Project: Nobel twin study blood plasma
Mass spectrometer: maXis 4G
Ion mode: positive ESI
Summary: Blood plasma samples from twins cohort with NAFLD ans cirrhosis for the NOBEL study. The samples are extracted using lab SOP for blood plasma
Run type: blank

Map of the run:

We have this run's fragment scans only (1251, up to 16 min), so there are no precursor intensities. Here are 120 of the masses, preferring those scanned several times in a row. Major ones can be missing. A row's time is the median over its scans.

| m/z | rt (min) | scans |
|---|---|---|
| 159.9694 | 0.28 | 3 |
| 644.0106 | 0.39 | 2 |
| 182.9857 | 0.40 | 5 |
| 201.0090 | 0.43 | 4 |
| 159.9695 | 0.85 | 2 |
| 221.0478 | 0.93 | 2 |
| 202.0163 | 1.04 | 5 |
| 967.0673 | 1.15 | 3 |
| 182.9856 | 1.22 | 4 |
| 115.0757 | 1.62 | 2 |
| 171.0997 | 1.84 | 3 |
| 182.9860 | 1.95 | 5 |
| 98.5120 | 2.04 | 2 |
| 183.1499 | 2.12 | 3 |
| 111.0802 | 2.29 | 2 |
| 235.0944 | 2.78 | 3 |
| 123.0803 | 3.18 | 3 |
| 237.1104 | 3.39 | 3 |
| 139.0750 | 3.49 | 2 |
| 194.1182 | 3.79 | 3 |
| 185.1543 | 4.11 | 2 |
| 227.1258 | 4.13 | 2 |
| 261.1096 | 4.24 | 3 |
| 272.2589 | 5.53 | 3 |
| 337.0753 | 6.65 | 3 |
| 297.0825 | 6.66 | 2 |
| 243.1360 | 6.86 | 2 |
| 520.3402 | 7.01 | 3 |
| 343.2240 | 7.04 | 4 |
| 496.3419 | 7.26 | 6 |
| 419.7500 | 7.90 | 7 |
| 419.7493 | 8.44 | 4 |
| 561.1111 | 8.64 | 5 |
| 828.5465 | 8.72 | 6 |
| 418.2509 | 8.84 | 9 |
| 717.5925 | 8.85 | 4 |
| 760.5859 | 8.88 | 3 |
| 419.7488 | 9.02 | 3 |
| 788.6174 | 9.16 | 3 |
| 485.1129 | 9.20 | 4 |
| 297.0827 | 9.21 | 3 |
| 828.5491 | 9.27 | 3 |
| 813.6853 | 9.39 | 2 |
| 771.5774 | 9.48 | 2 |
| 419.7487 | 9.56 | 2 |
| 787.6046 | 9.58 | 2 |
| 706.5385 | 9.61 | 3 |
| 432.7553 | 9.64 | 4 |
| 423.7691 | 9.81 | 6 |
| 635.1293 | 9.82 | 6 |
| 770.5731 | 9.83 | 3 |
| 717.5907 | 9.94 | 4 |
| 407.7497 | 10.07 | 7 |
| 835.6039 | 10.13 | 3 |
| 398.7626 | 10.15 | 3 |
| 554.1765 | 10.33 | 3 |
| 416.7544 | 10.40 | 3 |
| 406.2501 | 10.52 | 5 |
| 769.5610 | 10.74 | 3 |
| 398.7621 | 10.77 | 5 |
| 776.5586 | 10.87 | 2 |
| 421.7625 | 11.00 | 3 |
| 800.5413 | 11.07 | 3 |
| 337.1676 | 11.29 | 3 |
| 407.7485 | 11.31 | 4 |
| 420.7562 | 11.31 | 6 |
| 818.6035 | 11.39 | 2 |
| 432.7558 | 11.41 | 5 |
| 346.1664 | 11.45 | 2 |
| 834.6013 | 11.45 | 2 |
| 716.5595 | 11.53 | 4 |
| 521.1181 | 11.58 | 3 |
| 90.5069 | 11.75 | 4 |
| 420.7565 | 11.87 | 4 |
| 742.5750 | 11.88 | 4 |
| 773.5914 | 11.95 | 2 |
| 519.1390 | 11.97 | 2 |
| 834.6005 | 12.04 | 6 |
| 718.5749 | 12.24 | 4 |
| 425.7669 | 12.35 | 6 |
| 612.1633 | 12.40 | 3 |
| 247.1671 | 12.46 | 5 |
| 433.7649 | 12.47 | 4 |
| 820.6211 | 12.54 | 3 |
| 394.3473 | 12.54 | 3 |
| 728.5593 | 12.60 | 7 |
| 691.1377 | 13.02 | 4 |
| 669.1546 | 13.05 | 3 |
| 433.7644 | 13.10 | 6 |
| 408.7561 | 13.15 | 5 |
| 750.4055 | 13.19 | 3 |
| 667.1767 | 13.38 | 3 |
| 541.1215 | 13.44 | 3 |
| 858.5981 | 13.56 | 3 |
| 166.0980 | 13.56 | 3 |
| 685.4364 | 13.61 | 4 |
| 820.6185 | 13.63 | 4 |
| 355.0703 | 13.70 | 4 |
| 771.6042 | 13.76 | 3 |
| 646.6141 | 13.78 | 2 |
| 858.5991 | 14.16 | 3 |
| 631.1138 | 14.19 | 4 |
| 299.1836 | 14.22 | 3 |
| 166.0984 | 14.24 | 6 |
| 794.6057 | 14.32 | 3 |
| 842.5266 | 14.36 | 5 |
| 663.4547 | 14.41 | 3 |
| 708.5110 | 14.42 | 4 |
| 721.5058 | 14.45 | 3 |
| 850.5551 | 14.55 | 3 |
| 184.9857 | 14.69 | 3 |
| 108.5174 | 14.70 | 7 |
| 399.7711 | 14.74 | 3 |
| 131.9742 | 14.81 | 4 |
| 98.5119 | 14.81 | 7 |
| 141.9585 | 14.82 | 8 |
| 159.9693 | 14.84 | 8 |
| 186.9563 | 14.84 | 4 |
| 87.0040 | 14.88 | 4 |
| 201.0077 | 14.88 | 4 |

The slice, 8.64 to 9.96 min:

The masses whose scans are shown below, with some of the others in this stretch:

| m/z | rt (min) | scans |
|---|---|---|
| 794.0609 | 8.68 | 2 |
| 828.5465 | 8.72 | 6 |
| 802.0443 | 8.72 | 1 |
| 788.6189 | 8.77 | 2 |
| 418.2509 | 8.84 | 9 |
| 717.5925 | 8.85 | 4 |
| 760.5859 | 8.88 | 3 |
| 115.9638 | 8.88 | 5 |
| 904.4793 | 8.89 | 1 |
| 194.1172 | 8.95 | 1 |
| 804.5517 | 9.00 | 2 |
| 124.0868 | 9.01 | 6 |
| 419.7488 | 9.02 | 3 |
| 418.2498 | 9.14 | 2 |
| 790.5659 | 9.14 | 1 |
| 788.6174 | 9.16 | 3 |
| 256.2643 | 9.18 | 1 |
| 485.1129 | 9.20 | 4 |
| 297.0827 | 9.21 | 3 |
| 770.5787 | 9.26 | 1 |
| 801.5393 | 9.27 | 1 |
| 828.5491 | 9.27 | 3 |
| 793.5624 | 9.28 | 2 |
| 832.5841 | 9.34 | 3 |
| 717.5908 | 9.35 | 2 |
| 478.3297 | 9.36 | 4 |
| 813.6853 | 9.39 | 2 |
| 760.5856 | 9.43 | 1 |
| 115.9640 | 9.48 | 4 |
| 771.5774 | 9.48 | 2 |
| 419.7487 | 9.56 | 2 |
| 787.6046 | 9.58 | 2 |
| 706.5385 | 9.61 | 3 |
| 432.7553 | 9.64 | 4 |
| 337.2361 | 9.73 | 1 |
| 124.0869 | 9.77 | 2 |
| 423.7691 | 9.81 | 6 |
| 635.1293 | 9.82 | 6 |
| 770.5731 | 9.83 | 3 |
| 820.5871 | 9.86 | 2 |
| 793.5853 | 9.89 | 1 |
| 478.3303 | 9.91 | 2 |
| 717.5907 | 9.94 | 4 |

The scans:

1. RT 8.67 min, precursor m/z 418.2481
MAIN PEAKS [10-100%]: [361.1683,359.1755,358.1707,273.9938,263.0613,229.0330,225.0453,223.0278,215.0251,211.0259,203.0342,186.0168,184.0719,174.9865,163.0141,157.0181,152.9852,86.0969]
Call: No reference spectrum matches. Formula: undetermined. Mass differences fit C3H9N to 359.1755.

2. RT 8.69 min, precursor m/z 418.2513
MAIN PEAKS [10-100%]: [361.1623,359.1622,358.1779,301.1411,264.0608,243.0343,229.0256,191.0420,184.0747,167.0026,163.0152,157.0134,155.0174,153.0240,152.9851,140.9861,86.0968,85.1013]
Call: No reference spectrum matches. Formula: undetermined.

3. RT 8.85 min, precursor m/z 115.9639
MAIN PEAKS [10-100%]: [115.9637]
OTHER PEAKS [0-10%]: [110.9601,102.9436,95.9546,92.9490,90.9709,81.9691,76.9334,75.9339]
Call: Reads as inorganic or metal-containing ion.

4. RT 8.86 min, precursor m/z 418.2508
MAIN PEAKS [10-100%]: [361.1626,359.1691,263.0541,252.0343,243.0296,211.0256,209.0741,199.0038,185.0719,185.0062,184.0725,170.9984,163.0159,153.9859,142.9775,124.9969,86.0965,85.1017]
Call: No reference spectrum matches. Formula: undetermined.

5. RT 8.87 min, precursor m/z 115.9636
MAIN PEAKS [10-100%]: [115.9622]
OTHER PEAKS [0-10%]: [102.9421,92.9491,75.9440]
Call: Reads as inorganic or metal-containing ion. This scan alone may not settle the call.

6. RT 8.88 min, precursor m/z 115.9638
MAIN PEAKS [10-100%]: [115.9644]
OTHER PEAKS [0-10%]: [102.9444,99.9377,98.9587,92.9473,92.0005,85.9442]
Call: Reads as inorganic or metal-containing ion.

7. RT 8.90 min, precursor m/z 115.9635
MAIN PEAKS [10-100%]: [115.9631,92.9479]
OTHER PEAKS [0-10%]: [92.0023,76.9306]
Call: Reads as inorganic or metal-containing ion. This scan alone may not settle the call.

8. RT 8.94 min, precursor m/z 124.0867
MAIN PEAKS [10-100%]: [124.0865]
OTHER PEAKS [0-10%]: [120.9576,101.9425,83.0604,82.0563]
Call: The ion is C6H10N3+.

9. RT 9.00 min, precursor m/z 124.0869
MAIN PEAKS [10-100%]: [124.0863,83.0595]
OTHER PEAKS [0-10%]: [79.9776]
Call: The ion is C6H10N3+. This scan alone may not settle the call.
Peaks: 83.0595 = C4H7N2+ (C2H3N lost) | 124.0863 = C6H10N3+ (precursor)

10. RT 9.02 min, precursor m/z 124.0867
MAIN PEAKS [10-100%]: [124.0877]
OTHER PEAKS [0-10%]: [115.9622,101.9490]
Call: The ion is C6H10N3+. This scan alone may not settle the call.

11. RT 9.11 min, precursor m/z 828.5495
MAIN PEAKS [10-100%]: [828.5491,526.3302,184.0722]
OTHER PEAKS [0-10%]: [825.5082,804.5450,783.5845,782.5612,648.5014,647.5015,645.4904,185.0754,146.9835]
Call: Likely formula C48H78NO8P ([M+H]+, ion C48H79NO8P+). This scan alone may not settle the call.
Peaks: 146.9835 = C4H4O4P+ | 526.3302 = C28H49NO6P+ | 648.5014 = C42H66NO4+ | 828.5491 = C48H79NO8P+ (precursor)

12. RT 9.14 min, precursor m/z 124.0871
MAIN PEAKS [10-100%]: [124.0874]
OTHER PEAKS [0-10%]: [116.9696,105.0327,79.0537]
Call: Likely formula C6H9N3 ([M+H]+, ion C6H10N3+).

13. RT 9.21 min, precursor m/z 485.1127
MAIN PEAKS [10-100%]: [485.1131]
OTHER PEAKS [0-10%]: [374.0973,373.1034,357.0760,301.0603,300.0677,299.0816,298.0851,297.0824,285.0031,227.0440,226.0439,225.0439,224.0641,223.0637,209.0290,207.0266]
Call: Tentative composition C23H21F3N2NaO3S+. Another ion of the same compound would help confirm this.
Peaks: 209.0290 = C8H5F3N2Na+ | 223.0637 = C12H9FN2Na+ | 485.1131 = C23H21F3N2NaO3S+ (precursor)

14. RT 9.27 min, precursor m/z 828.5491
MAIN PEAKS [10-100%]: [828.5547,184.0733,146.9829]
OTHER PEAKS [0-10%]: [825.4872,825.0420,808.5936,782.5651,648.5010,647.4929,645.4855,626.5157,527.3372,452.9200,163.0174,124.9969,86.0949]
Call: The ion is C46H80NNaO8P+. Class: Glycerophospholipids. This scan alone may not settle the call.
Peaks: 626.5157 = C40H68NO4+ | 828.5547 = C46H80NNaO8P+ (precursor)

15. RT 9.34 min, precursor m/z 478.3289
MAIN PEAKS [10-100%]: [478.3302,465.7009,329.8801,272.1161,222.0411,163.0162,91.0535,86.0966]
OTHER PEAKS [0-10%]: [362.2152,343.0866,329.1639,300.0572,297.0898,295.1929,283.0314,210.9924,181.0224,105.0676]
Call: Tentative composition C24H49NO6P+.

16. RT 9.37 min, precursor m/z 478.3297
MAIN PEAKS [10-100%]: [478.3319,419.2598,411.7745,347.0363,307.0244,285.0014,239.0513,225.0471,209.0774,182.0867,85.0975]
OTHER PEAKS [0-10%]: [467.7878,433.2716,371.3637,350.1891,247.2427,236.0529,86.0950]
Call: Tentative composition C24H49NO6P+. This spectrum alone may not be enough to confirm it.

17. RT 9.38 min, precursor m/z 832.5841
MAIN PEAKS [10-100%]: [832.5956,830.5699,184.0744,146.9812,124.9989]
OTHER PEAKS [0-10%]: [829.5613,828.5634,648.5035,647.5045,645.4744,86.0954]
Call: The ion is C48H83NO8P+. This scan alone may not settle the call.

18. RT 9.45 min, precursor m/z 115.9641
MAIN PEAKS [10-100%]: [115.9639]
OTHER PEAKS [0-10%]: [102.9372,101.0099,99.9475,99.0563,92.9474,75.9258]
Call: Reads as inorganic or metal-containing ion.

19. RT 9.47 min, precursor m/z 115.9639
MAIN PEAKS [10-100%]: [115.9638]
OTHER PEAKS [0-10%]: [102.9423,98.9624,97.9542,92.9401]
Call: Reads as inorganic or metal-containing ion.

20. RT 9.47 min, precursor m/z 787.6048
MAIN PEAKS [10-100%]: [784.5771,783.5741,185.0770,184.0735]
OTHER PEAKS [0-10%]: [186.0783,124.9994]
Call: The ion is C44H85NO8P+. The selected precursor is its M+1 isotope peak.

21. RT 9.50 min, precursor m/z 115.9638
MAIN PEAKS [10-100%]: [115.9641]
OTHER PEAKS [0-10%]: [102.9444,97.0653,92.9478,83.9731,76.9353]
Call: Reads as inorganic or metal-containing ion.

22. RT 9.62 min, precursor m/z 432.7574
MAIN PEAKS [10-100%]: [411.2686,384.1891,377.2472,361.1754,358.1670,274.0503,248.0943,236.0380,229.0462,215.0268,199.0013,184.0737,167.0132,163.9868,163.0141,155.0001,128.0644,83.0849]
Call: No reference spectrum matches. Formula: undetermined.

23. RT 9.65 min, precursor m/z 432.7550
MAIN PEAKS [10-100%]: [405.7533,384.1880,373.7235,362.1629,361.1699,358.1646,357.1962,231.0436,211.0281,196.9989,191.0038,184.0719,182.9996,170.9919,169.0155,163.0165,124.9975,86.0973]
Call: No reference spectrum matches. Formula: undetermined.

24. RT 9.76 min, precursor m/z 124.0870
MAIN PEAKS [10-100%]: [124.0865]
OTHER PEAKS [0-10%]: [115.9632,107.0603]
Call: Likely formula C6H9N3 ([M+H]+, ion C6H10N3+).

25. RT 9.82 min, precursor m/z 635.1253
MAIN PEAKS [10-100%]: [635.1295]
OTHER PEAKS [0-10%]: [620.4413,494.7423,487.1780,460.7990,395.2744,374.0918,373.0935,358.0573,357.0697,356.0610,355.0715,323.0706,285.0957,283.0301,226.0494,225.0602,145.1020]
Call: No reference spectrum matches. Formula: undetermined.

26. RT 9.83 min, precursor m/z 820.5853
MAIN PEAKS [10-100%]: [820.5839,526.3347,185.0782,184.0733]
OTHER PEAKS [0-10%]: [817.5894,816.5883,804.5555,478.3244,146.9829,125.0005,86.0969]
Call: Tentative composition C47H83NO8P+.
Peaks: 86.0969 = C5H12N+ | 125.0005 = C2H6O4P+ | 804.5555 = C46H79NO8P+ (CH4 lost) | 820.5839 = C47H83NO8P+ (precursor)

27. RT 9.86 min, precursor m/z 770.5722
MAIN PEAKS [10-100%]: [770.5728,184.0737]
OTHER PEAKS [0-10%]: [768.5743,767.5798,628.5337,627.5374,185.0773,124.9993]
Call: Likely formula C43H80NO8P ([M+H]+, ion C43H81NO8P+). Class: Glycerophospholipids.
Peaks: 124.9993 = C2H6O4P+ | 627.5374 = C41H71O4+ | 770.5728 = C43H81NO8P+ (precursor)

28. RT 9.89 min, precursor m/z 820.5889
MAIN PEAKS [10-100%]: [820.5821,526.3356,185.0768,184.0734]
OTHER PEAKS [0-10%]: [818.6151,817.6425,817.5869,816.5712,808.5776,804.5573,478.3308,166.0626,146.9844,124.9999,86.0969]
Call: Likely formula C47H82NO8P ([M+H]+, ion C47H83NO8P+). Class: Glycerophospholipids.
Peaks: 86.0969 = C5H12N+ | 124.9999 = C2H6O4P+ | 146.9844 = C4H4O4P+ | 166.0626 = C5H13NO3P+ | 478.3308 = C24H49NO6P+ | 804.5573 = C46H79NO8P+ (CH4 lost) | 820.5821 = C47H83NO8P+ (precursor)

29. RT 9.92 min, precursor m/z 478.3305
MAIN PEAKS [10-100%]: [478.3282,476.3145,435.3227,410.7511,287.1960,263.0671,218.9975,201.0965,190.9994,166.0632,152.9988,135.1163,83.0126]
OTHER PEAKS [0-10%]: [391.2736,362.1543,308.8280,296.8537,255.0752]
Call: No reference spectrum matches. Formula: undetermined. Mass differences fit HNCO to 435.3227.

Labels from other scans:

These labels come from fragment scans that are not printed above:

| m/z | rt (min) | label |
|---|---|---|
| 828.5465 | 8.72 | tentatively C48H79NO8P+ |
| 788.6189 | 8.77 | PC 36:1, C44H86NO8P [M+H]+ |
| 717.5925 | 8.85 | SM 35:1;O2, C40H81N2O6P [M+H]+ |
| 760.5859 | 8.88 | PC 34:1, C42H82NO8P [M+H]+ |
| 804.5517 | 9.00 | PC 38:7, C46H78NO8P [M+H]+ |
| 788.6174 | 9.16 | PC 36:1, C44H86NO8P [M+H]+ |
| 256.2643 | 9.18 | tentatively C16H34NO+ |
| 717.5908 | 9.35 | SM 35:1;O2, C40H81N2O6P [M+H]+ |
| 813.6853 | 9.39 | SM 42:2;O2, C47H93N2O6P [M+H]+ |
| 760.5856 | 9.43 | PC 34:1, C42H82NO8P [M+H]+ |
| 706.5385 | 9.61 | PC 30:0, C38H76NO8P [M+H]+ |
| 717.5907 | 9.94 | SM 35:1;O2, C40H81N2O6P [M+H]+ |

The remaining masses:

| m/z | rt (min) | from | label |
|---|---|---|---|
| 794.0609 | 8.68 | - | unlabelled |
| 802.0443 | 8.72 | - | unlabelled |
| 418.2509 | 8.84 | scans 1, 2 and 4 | unlabelled |
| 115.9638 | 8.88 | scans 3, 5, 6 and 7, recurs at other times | probably an inorganic or metal-containing ion (perhaps background, or a peak's tail) |
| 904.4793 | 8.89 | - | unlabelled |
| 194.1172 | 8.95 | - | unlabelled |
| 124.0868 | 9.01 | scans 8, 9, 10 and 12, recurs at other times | probably C6H9N3 [M+H]+ (perhaps background, or a peak's tail) |
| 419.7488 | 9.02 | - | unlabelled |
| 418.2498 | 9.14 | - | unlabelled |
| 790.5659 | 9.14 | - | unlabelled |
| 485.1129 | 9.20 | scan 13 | tentatively C23H21F3N2NaO3S+ |
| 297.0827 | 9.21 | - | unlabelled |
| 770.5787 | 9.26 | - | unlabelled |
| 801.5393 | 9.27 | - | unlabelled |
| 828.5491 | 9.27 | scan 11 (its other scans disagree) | probably C48H78NO8P [M+H]+ |
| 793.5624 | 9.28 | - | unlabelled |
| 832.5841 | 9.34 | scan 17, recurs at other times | probably C48H83NO8P+ (perhaps background, or a peak's tail) |
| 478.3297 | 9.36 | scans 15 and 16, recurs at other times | tentatively C24H49NO6P+ (perhaps background, or a peak's tail) |
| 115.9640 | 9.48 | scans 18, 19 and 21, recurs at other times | probably an inorganic or metal-containing ion (perhaps background, or a peak's tail) |
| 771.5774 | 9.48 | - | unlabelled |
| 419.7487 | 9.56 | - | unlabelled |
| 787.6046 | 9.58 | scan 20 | perhaps an isotope peak of C44H85NO8P+ |
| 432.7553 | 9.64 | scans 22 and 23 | unlabelled |
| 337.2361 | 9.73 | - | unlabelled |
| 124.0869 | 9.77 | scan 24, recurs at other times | probably C6H9N3 [M+H]+ (perhaps background, or a peak's tail) |
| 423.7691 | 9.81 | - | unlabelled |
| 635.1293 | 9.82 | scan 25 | unlabelled |
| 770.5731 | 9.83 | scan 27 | probably C43H80NO8P [M+H]+ |
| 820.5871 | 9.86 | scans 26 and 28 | probably C47H82NO8P [M+H]+ |
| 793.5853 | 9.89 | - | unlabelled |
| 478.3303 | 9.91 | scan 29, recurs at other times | unlabelled (perhaps background, or a peak's tail) |